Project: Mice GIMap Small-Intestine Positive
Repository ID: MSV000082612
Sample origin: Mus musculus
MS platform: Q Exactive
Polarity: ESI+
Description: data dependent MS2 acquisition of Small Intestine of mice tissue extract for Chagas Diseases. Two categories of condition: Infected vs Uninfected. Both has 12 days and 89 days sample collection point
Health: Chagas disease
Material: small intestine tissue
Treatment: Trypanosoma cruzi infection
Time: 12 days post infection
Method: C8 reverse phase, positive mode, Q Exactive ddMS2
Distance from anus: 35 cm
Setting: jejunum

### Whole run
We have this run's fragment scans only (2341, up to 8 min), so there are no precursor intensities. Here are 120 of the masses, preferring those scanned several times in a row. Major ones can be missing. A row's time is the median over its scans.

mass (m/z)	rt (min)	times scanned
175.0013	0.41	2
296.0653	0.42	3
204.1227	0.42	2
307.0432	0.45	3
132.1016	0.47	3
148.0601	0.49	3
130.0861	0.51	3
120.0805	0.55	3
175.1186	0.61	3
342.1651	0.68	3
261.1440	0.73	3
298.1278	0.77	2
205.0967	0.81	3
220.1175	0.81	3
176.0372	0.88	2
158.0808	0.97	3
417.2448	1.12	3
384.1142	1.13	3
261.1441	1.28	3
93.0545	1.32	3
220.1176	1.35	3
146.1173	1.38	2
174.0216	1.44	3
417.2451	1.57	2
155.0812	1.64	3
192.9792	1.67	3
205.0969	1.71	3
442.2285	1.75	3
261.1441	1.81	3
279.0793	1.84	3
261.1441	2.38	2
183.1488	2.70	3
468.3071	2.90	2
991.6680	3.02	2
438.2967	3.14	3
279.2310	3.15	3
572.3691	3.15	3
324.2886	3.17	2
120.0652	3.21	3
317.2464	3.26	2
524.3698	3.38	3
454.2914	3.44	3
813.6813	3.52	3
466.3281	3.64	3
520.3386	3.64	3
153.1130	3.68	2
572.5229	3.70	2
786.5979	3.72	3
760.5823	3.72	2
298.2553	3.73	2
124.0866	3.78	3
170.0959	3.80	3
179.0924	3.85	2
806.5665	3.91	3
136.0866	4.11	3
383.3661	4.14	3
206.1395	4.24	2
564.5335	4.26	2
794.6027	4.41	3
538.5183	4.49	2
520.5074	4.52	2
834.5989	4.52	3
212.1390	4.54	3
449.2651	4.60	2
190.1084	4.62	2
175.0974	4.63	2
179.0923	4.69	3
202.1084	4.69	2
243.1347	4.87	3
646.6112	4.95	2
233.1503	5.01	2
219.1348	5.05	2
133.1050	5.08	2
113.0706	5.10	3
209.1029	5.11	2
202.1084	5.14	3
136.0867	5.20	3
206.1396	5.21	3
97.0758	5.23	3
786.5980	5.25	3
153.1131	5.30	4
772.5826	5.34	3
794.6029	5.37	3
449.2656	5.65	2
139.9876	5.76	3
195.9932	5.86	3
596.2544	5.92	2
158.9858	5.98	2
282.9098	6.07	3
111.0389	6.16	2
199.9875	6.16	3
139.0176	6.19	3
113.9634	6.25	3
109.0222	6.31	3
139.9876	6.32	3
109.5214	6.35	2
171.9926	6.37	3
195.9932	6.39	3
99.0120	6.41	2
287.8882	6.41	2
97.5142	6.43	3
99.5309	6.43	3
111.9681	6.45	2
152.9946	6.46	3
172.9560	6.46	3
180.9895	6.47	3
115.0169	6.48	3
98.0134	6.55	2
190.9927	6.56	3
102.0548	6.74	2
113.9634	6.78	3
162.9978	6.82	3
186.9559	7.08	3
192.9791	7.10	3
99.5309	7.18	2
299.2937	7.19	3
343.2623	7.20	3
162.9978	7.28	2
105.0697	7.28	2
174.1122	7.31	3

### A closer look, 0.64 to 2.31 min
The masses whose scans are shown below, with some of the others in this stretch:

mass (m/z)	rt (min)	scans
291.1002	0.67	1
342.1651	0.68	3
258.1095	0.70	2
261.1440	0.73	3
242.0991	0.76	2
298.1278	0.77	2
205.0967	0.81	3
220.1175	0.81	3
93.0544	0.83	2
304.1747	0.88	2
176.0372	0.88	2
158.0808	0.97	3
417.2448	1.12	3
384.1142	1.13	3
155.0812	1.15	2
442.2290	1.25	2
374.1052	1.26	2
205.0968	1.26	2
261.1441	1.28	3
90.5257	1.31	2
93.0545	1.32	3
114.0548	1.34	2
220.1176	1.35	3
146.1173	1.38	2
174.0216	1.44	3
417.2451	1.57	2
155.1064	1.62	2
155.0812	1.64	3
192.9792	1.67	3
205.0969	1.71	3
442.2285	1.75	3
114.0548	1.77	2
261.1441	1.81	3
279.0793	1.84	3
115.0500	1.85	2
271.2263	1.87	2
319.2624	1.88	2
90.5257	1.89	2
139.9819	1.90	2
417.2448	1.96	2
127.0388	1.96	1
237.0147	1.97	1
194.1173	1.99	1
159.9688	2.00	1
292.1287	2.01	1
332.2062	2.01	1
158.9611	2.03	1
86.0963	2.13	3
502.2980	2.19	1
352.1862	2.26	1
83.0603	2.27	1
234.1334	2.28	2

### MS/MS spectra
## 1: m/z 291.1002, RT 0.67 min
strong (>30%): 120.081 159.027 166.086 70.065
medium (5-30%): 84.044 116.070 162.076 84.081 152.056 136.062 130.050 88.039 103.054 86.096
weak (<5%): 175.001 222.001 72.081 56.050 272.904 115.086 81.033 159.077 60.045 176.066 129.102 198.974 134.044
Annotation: Fragments with one fitting formula: 162.076 C6H12NO4+, 136.062 C5H6N5+, 130.050 C5H8NO3+, 120.081 C8H10N+, 116.070 C5H10NO2+, 103.054 C8H7+, 88.039 C3H6NO2+, 86.096 C5H12N+, 84.081 C5H10N+, 84.044 C4H6NO+, 70.065 C4H8N+. Possible markers: 120.081 (phenylalanine immonium), 84.044 (glutamate or glutamine fragment), 70.065 (proline immonium). No formula scored well. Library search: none.

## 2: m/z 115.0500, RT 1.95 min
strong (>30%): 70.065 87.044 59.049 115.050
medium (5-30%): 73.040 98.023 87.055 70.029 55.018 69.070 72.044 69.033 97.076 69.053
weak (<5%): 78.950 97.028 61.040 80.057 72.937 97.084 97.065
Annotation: C4H7N2O2+; most likely C4H6N2O2 as [M+H]+. No structure assigned.

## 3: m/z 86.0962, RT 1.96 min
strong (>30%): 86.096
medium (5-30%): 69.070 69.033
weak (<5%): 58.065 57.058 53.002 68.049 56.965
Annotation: C5H12N+; most likely C5H11N as [M+H]+. No structure assigned.
Peak assignments:
  58.065: C3H8N+ (loss of C2H4)
  69.070: C5H9+ (loss of NH3)
  86.096: precursor
Structure candidates for C5H11N [M+H]+, most likely first:
  pentan-2-imine, CCCC(C)=N 0.05
  Piperidine, C1CCNCC1 0.05
  not listed 0.90

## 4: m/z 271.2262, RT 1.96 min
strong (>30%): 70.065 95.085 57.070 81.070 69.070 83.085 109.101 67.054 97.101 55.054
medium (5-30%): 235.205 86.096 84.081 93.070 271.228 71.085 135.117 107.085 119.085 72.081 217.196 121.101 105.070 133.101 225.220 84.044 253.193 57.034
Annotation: Losses from the precursor: 2 H2O to 235.205, CH2O2 to 225.220, 3 H2O to 217.196. Fragments with one fitting formula: 109.101 C8H13+, 97.101 C7H13+, 95.085 C7H11+, 83.085 C6H11+, 81.070 C6H9+, 71.085 C5H11+, 70.065 C4H8N+, 69.070 C5H9+, 67.054 C5H7+, 57.070 C4H9+, 57.034 C3H5O+, 55.054 C4H7+. Possible markers: 70.065 (proline immonium). No formula scored well. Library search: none.

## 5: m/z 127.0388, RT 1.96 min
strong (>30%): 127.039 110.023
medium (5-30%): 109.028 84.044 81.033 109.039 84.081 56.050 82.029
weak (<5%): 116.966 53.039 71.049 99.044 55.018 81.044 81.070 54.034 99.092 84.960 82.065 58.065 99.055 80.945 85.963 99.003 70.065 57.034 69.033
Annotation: Losses from the precursor: H2O to 109.028, CO to 99.044, CH2O2 to 81.033, C2H2O3 to 53.039. Fragments with one fitting formula: 109.028 C6H5O2+, 99.044 C5H7O2+, 82.029 C4H4NO+, 81.044 C4H5N2+, 81.033 C5H5O+, 71.049 C4H7O+, 55.018 C3H3O+, 54.034 C3H4N+, 53.039 C4H5+. No formula scored well. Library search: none.

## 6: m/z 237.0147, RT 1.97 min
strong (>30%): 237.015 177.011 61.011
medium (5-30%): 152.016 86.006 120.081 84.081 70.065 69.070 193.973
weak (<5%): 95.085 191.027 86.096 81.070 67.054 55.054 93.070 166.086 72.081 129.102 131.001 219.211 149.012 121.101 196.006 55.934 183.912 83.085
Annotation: [M+H]+ of C10H8N2OS2; best candidate, uncertain: 2-(4,5-dihydro-1,3-thiazol-2-yl)-1,3-benzothiazol-6-ol, Oc1ccc2nc(C3=NCCS3)sc2c1.
Peak assignments:
  61.011: C2H5S+
  86.006: C3H4NS+
  152.016: C7H6NOS+ (loss of C3H3NS)
  177.011: C8H5N2OS+ (loss of C2H4S)
  191.027: C9H7N2OS+ (loss of CH2S)
  237.015: precursor
Structure candidates for C10H8N2OS2 [M+H]+, most likely first:
  2-(4,5-dihydro-1,3-thiazol-2-yl)-1,3-benzothiazol-6-ol, Oc1ccc2nc(C3=NCCS3)sc2c1 0.52
  2-(4,5-dihydro-1,3-thiazol-2-yl)-1,2-benzothiazol-3-one, O=c1c2ccccc2sn1C1=NCCS1 0.04
  2-(4,5-dihydro-1,3-thiazol-2-yl)-1,3-benzothiazol-4-ol, Oc1cccc2sc(C3=NCCS3)nc12 0.04
  not listed 0.40

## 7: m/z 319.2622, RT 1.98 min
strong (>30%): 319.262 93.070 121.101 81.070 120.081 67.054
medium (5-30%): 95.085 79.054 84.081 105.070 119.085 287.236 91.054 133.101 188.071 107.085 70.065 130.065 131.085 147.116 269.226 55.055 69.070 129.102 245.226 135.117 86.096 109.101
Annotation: Losses from the precursor: CH4O to 287.236. Fragments with one fitting formula: 147.116 C11H15+, 135.117 C10H15+, 133.101 C10H13+, 131.085 C10H11+, 121.101 C9H13+, 119.085 C9H11+, 109.101 C8H13+, 107.085 C8H11+, 105.070 C8H9+, 95.085 C7H11+, 93.070 C7H9+, 91.054 C7H7+, 86.096 C5H12N+, 84.081 C5H10N+, 81.070 C6H9+, 79.054 C6H7+, 70.065 C4H8N+, 69.070 C5H9+, 67.054 C5H7+, 55.055 C4H7+. Possible markers: 91.054 (benzyl or tropylium), 86.096 (leucine or isoleucine immonium), 84.081 (lysine or pipecolate immonium). No formula scored well. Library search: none.

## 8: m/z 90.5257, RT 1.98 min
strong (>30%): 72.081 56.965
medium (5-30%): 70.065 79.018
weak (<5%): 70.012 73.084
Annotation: No formula scored well. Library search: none.

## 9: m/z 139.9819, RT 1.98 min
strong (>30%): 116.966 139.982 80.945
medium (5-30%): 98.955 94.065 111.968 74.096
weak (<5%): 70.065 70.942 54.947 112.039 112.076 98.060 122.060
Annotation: Reads as inorganic or metal-containing ion.

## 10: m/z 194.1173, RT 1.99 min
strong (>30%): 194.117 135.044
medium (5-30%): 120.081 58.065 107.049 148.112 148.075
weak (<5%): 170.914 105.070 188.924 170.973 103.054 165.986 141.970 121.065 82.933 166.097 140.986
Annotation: Tentatively (4-carboxyphenyl)methyl-trimethylazanium, C[N+](C)(C)Cc1ccc(C(=O)O)cc1 or a related isomer (C11H16NO2, [M]+).
Peak assignments:
  58.065: C3H8N+
  105.070: C8H9+ (loss of C3H7NO2)
  107.049: C7H7O+ (loss of C4H9NO)
  120.081: C8H10N+ (loss of C3H6O2)
  135.044: C8H7O2+ (loss of C3H9N)
  148.075: C9H10NO+ (loss of C2H6O)
  148.112: C10H14N+ (loss of CH2O2)
  194.117: precursor
Structure candidates for C11H16NO2 [M]+, most likely first:
  (4-carboxyphenyl)methyl-trimethylazanium, C[N+](C)(C)Cc1ccc(C(=O)O)cc1 0.39
  (3-carboxyphenyl)methyl-trimethylazanium, C[N+](C)(C)Cc1cccc(C(=O)O)c1 0.06
  not listed 0.55

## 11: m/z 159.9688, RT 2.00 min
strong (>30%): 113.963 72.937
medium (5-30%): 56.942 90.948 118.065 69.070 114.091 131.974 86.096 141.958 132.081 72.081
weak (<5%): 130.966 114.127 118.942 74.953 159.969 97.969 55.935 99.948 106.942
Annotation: Reads as inorganic or metal-containing ion.

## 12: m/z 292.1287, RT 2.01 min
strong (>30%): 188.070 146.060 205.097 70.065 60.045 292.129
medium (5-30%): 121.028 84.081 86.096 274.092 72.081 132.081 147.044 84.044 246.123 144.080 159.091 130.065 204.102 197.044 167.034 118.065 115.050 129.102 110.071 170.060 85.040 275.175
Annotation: Likely NC(CO)C(=O)NC(Cc1c[nH]c2ccccc12)C(=O)O or a close isomer (C14H17N3O4, [M+H]+).
Peak assignments:
  60.045: C2H6NO+
  70.065: C4H8N+
  72.081: C4H10N+
  84.044: C4H6NO+
  84.081: C5H10N+
  85.040: C3H5N2O+
  86.096: C5H12N+
  110.071: C5H8N3+
  115.050: C4H7N2O2+
  118.065: C8H8N+
  121.028: C7H5O2+
  129.102: C6H13N2O+
  130.065: C9H8N+
  132.081: C9H10N+
  144.080: C10H10N+
  146.060: C9H8NO+
  147.044: C9H7O2+
  159.091: C10H11N2+
  167.034: C8H7O4+
  170.060: C11H8NO+
  188.070: C11H10NO2+
  204.102: C12H14NO2+ (loss of C2H4N2O2)
  205.097: C11H13N2O2+ (loss of C3H5NO2)
  246.123: C13H16N3O2+ (loss of CH2O2)
  292.129: precursor

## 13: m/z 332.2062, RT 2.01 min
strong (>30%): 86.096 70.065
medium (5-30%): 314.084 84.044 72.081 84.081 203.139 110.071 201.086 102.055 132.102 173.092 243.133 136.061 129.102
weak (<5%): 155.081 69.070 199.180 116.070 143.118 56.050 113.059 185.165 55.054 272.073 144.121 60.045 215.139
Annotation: Best ion formula, uncertain: C16H30NO6+. A better scan would help confirm this.
Peak assignments:
  69.070: C5H9+
  70.065: C4H8N+
  72.081: C4H10N+
  84.044: C4H6NO+
  84.081: C5H10N+
  86.096: C5H12N+
  102.055: C4H8NO2+
  132.102: C6H14NO2+

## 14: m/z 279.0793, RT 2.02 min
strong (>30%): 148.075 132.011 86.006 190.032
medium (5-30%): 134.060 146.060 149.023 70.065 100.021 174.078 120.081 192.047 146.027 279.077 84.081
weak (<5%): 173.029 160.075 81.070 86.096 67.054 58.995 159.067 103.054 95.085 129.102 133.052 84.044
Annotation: [M+H]+ of C13H14N2O3S, probably O=C(O)C1CSC(Cc2c[nH]c3ccc(O)cc23)N1.
Peak assignments:
  67.054: C5H7+
  70.065: C4H8N+
  81.070: C6H9+
  84.081: C5H10N+
  86.006: C3H4NS+
  100.021: C4H6NS+
  120.081: C8H10N+
  132.011: C4H6NO2S+ (*C1NC(C(=O)O)CS1)
  134.060: C8H8NO+ (*c1c[nH]c2ccc(O)cc12)
  146.027: C5H8NO2S+ (*CC1NC(C(=O)O)CS1)
  146.060: C9H8NO+ (*Cc1c[nH]c2ccc(O)cc12)
  148.075: C9H10NO+ (*Cc1c[nH]c2ccc(O)cc12)
  149.023: C8H5O3+
  160.075: C10H10NO+
  174.078: C10H10N2O+•
  190.032: C10H8NOS+ (loss of C3H7NO2)
  192.047: C10H10NOS+ (loss of C3H5NO2)
  279.077: precursor
Structure candidates for C13H14N2O3S [M+H]+, most likely first:
  O=C(O)C1CSC(Cc2c[nH]c3ccc(O)cc23)N1 0.72
  not listed 0.28

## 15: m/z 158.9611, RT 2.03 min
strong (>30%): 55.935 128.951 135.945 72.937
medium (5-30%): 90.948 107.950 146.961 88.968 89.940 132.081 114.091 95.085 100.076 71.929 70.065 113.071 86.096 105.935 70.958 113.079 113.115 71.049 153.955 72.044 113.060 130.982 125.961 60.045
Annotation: Reads as inorganic or metal-containing ion.

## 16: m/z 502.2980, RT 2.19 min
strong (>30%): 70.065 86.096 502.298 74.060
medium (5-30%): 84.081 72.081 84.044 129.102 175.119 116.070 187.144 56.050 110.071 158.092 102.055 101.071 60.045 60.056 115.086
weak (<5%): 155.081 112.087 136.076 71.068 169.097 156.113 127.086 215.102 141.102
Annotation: Best ion formula, uncertain: C21H40N7O7+. Another ion of the same compound would help confirm this.
Peak assignments:
  56.050: C3H6N+
  60.045: C2H6NO+
  70.065: C4H8N+
  72.081: C4H10N+
  74.060: C3H8NO+
  84.044: C4H6NO+
  84.081: C5H10N+
  86.096: C5H12N+
  101.071: C4H9N2O+
  102.055: C4H8NO2+
  110.071: C5H8N3+
  112.087: C5H10N3+
  115.086: C5H11N2O+
  116.070: C5H10NO2+
  129.102: C6H13N2O+
  136.076: C8H10NO+
  155.081: C7H11N2O2+
  158.092: C6H12N3O2+
  175.119: C6H15N4O2+
  187.144: C9H19N2O2+
  502.298: precursor

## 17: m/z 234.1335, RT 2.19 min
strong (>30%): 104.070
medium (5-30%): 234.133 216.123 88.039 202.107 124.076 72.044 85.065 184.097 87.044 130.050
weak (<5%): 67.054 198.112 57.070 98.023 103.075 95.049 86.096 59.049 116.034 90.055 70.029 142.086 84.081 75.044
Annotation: [M+H]+ of C10H19NO5; best candidate, uncertain: Methyl pantothenate, COC(=O)CCNC(=O)C(O)C(C)(C)CO.
Peak assignments:
  67.054: C5H7+
  72.044: C3H6NO+
  85.065: C5H9O+
  87.044: C4H7O2+
  88.039: C3H6NO2+
  104.070: C4H10NO2+
  124.076: C7H10NO+
  130.050: C5H8NO3+
  184.097: C9H14NO3+
  202.107: C9H16NO4+ (loss of CH4O)
  216.123: C10H18NO4+ (loss of H2O)
  234.133: precursor
Structure candidates for C10H19NO5 [M+H]+, most likely first:
  Methyl pantothenate, COC(=O)CCNC(=O)C(O)C(C)(C)CO 0.65
  not listed 0.35

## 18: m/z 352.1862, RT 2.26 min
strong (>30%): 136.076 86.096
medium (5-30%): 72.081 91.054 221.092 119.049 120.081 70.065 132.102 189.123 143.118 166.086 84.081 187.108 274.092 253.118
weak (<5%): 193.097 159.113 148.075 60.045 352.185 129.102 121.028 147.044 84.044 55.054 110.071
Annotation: Tentatively Tyr-Gly-Leu, CC(C)CC(NC(=O)CNC(=O)C(N)Cc1ccc(O)cc1)C(=O)O or a related isomer (C17H25N3O5, [M+H]+).
Peak assignments:
  60.045: C2H6NO+
  70.065: C4H8N+
  72.081: C4H10N+
  84.081: C5H10N+
  86.096: C5H12N+
  91.054: C7H7+
  119.049: C8H7O+
  120.081: C8H10N+
  132.102: C6H14NO2+
  136.076: C8H10NO+
  143.118: C7H15N2O+
  148.075: C9H10NO+
  159.113: C7H15N2O2+
  166.086: C9H12NO2+
  187.108: C8H15N2O3+
  189.123: C8H17N2O3+
  193.097: C10H13N2O2+
  221.092: C11H13N2O3+
  253.118: C12H17N2O4+ (loss of C5H9NO)
  352.185: precursor
Structure candidates for C17H25N3O5 [M+H]+, most likely first:
  Tyr-Gly-Leu, CC(C)CC(NC(=O)CNC(=O)C(N)Cc1ccc(O)cc1)C(=O)O 0.24
  Tyr-Gly-Ile, CCC(C)C(NC(=O)CNC(=O)C(N)Cc1ccc(O)cc1)C(=O)O 0.07
  not listed 0.69

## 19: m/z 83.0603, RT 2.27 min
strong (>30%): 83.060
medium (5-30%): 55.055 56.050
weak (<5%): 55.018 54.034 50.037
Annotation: C4H7N2+; most likely C4H6N2 as [M+H]+. No structure assigned.

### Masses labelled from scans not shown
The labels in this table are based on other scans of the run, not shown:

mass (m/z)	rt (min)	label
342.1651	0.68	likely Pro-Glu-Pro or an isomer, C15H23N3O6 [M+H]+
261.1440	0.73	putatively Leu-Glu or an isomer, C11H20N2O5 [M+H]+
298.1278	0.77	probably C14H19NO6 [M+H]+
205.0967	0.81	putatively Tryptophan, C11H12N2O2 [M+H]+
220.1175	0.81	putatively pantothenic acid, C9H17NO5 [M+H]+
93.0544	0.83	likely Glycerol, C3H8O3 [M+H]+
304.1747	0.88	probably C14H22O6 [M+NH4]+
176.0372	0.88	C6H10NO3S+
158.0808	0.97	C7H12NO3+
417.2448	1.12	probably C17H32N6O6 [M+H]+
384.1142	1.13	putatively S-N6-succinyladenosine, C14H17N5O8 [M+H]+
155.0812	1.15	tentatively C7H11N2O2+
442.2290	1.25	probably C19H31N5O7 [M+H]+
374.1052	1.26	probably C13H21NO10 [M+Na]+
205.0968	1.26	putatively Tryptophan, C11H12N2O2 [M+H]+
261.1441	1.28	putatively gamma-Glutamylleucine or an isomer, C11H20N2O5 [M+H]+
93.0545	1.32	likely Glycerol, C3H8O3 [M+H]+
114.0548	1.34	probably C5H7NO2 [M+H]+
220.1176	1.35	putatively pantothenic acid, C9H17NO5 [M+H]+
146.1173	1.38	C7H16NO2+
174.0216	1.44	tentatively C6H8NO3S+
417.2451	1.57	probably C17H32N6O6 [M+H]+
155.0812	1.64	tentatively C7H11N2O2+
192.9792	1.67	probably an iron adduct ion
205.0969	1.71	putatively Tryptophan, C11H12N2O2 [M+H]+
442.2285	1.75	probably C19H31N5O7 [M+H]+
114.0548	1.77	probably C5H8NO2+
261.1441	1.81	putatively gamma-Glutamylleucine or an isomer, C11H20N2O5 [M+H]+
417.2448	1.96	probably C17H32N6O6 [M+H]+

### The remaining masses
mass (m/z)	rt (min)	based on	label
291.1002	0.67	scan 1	unassigned
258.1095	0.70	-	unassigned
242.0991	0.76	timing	probably [M+Na]+ of the molecule that gives 220.1175 (putatively pantothenic acid)
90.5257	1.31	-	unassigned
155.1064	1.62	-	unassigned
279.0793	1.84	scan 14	likely O=C(O)C1CSC(Cc2c[nH]c3ccc(O)cc23)N1, C13H14N2O3S [M+H]+
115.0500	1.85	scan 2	probably C4H6N2O2 [M+H]+
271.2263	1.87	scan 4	unassigned
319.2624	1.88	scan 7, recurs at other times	unassigned (perhaps background, or a peak's tail)
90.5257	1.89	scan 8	unassigned
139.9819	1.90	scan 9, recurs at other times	probably an inorganic or metal-containing ion (perhaps background, or a peak's tail)
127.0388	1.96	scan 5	unassigned
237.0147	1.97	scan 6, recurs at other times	tentatively 2-(4,5-dihydro-1,3-thiazol-2-yl)-1,3-benzothiazol-6-ol, C10H8N2OS2 [M+H]+ (perhaps background, or a peak's tail)
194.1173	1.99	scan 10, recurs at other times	tentatively (4-carboxyphenyl)methyl-trimethylazanium or an isomer, C11H16NO2 [M]+, usually a lab contaminant (perhaps background, or a peak's tail)
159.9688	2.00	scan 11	probably an inorganic or metal-containing ion
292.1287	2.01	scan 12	likely NC(CO)C(=O)NC(Cc1c[nH]c2ccccc12)C(=O)O or an isomer, C14H17N3O4 [M+H]+
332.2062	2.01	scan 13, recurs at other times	tentatively C16H30NO6+ (perhaps background, or a peak's tail)
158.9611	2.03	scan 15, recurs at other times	probably an inorganic or metal-containing ion (perhaps background, or a peak's tail)
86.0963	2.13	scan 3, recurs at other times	probably C5H11N [M+H]+ (perhaps background, or a peak's tail)
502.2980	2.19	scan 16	tentatively C21H40N7O7+
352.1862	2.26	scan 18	tentatively Tyr-Gly-Leu or an isomer, C17H25N3O5 [M+H]+
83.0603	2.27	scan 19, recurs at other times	probably C4H6N2 [M+H]+ (perhaps background, or a peak's tail)
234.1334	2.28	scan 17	tentatively Methyl pantothenate, C10H19NO5 [M+H]+

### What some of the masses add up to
- At 0.81 min, 2 masses probably come from one molecule, putatively pantothenic acid (C9H17NO5): 220.1175 [M+H]+ and 242.0991 [M+Na]+.